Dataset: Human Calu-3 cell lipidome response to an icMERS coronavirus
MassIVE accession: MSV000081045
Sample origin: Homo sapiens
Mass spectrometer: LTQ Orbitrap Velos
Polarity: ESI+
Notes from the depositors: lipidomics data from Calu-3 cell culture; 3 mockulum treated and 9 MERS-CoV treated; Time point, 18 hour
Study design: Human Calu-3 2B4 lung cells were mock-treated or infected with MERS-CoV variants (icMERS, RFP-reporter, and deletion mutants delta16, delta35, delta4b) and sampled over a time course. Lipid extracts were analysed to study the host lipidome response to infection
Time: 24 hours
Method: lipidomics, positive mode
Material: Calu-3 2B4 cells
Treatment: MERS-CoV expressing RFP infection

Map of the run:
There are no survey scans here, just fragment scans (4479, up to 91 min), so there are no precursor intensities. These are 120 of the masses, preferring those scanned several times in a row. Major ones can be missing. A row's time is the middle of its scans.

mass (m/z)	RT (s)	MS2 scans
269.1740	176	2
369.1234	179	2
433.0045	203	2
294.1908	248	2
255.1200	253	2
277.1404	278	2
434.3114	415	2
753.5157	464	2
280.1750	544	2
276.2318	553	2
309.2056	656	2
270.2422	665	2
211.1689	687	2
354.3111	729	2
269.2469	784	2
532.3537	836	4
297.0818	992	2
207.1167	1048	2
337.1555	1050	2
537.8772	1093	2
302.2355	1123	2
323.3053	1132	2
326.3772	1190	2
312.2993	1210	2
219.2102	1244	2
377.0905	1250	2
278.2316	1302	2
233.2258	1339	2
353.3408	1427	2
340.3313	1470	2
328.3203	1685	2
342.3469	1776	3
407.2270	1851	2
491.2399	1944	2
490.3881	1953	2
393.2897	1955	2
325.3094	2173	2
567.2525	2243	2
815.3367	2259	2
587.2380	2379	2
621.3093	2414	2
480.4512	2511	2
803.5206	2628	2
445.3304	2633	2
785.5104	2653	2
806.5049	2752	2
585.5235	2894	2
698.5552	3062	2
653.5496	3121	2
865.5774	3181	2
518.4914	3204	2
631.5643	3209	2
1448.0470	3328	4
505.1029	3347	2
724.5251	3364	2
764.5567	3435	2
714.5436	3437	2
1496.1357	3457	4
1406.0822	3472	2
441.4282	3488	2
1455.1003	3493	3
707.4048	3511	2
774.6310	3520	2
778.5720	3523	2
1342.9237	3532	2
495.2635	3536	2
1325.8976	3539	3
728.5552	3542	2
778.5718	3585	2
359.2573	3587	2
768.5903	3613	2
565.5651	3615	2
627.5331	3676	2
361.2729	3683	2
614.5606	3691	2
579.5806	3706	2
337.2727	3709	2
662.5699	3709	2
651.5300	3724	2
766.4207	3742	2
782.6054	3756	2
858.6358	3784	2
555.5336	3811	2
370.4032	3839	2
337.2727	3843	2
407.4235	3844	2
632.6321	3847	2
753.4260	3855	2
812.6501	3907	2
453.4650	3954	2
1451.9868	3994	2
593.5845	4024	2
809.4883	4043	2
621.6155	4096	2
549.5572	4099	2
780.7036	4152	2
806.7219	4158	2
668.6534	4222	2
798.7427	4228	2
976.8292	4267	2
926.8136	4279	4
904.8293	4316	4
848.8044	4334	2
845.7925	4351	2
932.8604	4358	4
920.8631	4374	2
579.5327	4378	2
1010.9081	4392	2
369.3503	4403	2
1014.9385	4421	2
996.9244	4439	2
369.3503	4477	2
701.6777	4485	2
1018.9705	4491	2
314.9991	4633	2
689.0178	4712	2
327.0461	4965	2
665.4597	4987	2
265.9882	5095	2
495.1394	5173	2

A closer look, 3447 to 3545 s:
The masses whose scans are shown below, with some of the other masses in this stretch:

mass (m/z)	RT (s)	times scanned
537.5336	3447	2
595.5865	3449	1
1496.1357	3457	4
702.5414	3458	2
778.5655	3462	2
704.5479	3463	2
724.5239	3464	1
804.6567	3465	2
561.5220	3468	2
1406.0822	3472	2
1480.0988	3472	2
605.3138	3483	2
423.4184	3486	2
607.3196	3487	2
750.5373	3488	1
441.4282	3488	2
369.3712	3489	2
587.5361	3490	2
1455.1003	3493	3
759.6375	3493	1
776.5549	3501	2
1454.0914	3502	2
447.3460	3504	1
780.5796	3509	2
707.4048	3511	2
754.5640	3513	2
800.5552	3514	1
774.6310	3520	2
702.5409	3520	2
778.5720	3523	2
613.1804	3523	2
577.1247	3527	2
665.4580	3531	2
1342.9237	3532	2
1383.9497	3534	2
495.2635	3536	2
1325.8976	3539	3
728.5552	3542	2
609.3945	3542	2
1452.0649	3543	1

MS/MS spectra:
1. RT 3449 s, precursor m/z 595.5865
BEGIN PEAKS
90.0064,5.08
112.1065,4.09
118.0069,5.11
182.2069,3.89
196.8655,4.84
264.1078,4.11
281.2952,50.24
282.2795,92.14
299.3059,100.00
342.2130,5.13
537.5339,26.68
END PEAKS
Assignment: Tentative formulas, best first: C36H75N4O2+, score 0.31. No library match.

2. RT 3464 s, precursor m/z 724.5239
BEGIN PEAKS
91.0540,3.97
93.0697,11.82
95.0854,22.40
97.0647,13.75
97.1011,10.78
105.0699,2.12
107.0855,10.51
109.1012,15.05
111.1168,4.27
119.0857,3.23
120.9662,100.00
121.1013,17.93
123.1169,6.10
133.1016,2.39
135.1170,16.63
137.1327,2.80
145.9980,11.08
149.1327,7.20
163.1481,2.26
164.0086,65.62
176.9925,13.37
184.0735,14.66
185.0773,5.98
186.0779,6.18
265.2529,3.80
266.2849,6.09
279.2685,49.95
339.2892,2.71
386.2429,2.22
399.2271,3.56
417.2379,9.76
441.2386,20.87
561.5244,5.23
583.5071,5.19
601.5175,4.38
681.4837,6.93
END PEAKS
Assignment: Ion formula C39H76NNaO7P+; adduct and structure open. Confidence 0.95.
Fragment ions: 93.0697 C7H9+; 95.0854 C7H11+; 97.0647 C6H9O+; 97.1011 C7H13+; 107.0855 C8H11+; 109.1012 C8H13+; 111.1168 C8H15+; 121.1013 C9H13+; 123.1169 C9H15+; 135.1170 C10H15+; 145.9980 C2H6NNaO3P+; 149.1327 C11H17+; 164.0086 C2H8NNaO4P+; 176.9925 C3H7NaO5P+; 266.2849 C18H36N+; 279.2685 C19H35O+; 417.2379 C19H39NaO6P+; 441.2386 C21H39NaO6P+; 583.5071 C37H68NaO3+; 601.5175 C37H70NaO4+; 681.4837 C37H71NaO7P+ (loss of C2H5N)

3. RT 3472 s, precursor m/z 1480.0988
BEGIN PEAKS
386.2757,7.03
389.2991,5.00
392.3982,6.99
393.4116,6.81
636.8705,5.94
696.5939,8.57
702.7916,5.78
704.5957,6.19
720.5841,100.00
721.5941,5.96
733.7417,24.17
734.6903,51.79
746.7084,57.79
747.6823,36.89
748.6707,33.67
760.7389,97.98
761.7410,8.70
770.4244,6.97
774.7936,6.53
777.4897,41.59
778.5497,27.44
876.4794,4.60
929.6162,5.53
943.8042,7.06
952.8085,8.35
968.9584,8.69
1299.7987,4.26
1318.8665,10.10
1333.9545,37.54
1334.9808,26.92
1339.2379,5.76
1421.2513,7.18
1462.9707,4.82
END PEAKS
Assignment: Tentative composition C84H157N2O14P2+. This ion alone may not settle the call.

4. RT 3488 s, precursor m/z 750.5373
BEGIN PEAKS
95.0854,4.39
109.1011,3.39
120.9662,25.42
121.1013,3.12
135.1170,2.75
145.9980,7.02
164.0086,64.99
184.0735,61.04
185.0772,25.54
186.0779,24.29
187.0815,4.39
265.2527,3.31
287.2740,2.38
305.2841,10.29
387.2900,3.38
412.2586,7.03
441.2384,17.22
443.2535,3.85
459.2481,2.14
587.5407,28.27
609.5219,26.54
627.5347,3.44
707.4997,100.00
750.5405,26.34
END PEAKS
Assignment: Tentative composition C41H78NNaO7P+. Confidence 0.85. Likely class: Glycerophospholipids. A better scan would help confirm this.
Fragment ions: 95.0854 C7H11+; 145.9980 C2H6NNaO3P+; 164.0086 C2H8NNaO4P+; 305.2841 C21H37O+; 412.2586 C20H40NNaO4P+; 441.2384 C21H39NaO6P+; 587.5407 C39H71O3+; 609.5219 C39H70NaO3+; 707.4997 C39H73NaO7P+ (loss of C2H5N); 750.5405 C41H78NNaO7P+ precursor

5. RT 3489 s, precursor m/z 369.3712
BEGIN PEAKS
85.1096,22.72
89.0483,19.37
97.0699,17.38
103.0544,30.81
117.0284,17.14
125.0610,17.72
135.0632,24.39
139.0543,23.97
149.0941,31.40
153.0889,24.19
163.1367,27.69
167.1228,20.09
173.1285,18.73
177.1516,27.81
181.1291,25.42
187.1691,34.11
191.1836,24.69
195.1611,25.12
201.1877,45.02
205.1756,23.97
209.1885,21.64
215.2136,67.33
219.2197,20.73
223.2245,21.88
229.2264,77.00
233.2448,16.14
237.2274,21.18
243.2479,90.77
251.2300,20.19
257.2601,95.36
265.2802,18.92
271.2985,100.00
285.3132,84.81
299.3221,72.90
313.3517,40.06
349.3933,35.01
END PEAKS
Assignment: Tentative composition C24H49O2+. Some main peaks are unassigned, so the spectrum may be mixed.

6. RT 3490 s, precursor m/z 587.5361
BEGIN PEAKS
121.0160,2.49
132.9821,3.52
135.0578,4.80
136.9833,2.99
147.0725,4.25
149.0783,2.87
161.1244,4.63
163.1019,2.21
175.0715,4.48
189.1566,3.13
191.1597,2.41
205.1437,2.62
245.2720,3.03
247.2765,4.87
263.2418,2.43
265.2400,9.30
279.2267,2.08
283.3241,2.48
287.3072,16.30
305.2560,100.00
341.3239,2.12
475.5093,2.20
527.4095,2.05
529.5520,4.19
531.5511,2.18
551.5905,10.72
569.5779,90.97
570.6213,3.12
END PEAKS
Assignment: Tentative composition C39H71O3+. A better scan would help confirm this. Some main peaks are unassigned, so the spectrum may be mixed.

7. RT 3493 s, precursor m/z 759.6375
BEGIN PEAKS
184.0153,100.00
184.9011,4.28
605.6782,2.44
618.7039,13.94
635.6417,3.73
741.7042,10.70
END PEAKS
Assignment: Tentatively the lipid SM 38:1;O2 (C43H87N2O6P, [M+H]+). A better scan would help confirm this. Confidence 0.65.
Fragment ions: 184.0153 C7H7NO3P+

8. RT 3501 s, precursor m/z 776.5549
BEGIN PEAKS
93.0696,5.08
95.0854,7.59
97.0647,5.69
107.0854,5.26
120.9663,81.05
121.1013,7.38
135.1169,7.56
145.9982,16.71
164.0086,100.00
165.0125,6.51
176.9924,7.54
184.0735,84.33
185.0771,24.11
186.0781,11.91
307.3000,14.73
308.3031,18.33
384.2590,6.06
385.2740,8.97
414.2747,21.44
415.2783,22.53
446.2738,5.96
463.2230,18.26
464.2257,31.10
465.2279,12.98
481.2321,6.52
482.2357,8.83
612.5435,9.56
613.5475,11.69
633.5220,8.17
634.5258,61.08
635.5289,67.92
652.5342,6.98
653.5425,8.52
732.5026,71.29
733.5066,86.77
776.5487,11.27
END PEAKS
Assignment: Tentative composition C45H79NO7P+. A better scan would help confirm this. Confidence 0.68.
Fragment ions: 93.0696 C7H9+; 95.0854 C7H11+; 97.0647 C6H9O+; 107.0854 C8H11+; 121.1013 C9H13+; 135.1169 C10H15+; 184.0735 C5H15NO4P+; 307.3000 C21H39O+; 385.2740 C25H37O3+; 463.2230 C25H36O6P+; 633.5220 C36H74O6P+; 635.5289 C42H69NO3+•; 733.5066 C42H72NO7P+•

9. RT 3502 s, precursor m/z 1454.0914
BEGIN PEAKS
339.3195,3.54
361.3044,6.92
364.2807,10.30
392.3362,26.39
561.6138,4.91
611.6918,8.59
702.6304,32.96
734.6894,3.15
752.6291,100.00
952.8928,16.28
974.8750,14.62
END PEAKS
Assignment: Tentative composition C80H156N2NaO14P2+. This ion alone may not settle the call. Some main peaks are unassigned, so the spectrum may be mixed.

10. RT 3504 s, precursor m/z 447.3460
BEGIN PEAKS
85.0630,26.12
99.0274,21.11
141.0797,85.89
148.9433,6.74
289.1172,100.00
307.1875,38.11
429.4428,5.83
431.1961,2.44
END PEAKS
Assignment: Tentative composition C28H47O4+. A better scan would help confirm this. Some main peaks are unassigned, so the spectrum may be mixed.

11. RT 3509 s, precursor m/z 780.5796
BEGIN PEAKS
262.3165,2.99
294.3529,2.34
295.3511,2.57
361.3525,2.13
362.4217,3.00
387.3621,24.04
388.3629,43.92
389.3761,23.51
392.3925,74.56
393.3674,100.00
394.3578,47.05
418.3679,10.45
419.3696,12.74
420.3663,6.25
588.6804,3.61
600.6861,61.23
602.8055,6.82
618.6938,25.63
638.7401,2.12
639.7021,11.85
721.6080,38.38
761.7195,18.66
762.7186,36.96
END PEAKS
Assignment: Ion formula C45H81NO7P+; adduct and structure open. The selected precursor is its M+2 isotope peak.

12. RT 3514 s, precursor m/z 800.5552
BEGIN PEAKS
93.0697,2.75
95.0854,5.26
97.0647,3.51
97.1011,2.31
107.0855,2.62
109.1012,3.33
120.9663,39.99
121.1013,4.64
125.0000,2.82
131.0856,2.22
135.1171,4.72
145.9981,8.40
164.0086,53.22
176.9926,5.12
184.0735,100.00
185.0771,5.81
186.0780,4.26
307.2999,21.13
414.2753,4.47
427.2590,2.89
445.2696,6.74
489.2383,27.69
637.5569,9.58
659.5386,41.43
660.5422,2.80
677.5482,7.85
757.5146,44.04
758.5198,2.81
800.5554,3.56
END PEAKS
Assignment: Tentative composition C45H80NNaO7P+. Confidence 0.74. Likely class: Glycerophospholipids.
Fragment ions: 95.0854 C7H11+; 121.1013 C9H13+; 135.1171 C10H15+; 145.9981 C2H6NNaO3P+; 164.0086 C2H8NNaO4P+; 176.9926 C3H7NaO5P+; 307.2999 C21H39O+; 414.2753 C20H42NNaO4P+; 445.2696 C21H43NaO6P+; 489.2383 C25H39NaO6P+; 637.5569 C43H73O3+; 757.5146 C43H75NaO7P+ (loss of C2H5N); 800.5554 C45H80NNaO7P+ precursor

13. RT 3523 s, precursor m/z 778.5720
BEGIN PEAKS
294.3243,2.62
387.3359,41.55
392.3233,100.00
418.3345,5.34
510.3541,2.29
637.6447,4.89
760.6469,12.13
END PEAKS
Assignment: Tentative composition C45H81NO7P+. A better scan would help confirm this.

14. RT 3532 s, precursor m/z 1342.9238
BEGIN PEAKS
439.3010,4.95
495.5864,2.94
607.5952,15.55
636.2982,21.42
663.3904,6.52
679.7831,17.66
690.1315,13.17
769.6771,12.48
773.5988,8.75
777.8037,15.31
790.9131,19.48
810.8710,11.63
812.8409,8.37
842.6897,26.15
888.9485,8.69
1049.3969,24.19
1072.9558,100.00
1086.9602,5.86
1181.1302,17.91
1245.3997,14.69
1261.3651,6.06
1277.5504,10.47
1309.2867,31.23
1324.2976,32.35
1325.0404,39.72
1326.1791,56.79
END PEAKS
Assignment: Tentative composition C84H130NO8P2+. This ion alone may not settle the call. Some main peaks are unassigned, so the spectrum may be mixed.

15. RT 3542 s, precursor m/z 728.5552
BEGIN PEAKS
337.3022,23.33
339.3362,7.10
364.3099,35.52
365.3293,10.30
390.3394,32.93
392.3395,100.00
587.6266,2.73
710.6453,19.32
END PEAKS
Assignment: Tentative composition C41H79NO7P+. A better scan would help confirm this.

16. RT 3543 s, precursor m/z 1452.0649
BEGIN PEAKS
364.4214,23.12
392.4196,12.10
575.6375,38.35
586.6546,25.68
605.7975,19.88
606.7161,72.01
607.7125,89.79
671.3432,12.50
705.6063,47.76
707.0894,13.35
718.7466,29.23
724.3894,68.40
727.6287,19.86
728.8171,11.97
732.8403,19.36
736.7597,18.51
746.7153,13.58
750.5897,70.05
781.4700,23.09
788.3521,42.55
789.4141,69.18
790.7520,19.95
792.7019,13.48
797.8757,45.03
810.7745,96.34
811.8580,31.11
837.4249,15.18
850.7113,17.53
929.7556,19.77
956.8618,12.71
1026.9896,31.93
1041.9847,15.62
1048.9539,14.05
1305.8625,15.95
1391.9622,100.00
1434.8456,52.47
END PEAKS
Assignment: Tentative composition C79H154NO17P2+. The selected precursor is its M+1 isotope peak.

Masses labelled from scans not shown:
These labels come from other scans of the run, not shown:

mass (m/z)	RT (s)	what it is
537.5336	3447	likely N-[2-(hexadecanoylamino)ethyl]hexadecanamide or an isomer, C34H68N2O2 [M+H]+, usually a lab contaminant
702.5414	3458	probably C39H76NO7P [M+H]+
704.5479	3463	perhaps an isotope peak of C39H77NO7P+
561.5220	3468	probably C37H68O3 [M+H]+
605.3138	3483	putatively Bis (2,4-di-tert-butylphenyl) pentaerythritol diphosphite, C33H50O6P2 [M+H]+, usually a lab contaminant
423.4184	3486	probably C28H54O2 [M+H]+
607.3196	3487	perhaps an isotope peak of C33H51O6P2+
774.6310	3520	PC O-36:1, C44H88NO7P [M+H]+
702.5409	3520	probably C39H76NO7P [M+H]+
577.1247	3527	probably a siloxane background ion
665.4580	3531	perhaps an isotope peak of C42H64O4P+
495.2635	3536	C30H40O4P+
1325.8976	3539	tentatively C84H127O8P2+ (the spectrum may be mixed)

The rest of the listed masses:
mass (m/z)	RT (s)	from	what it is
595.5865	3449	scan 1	unknown
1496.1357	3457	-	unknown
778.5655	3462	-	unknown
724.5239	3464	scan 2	C39H76NNaO7P+
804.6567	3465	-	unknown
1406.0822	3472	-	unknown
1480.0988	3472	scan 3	tentatively C84H157N2O14P2+
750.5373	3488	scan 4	tentatively C41H78NNaO7P+
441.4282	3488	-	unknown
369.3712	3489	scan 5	tentatively C24H49O2+ (the spectrum may be mixed)
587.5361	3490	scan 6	tentatively C39H71O3+ (the spectrum may be mixed)
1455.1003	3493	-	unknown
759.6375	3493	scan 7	tentatively SM 38:1;O2, C43H87N2O6P [M+H]+
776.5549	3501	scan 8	tentatively C45H79NO7P+
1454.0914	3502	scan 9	tentatively C80H156N2NaO14P2+ (the spectrum may be mixed)
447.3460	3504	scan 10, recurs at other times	tentatively C28H47O4+ (the spectrum may be mixed) (perhaps background, or a peak's tail)
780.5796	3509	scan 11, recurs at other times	perhaps an isotope peak of C45H81NO7P+ (perhaps background, or a peak's tail)
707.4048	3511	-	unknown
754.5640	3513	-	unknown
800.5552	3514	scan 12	tentatively C45H80NNaO7P+
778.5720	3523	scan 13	tentatively C45H81NO7P+
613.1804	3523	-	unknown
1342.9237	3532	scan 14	tentatively C84H130NO8P2+ (the spectrum may be mixed)
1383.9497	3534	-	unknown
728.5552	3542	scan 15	tentatively C41H79NO7P+
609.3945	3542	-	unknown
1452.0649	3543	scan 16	perhaps an isotope peak of C79H154NO17P2+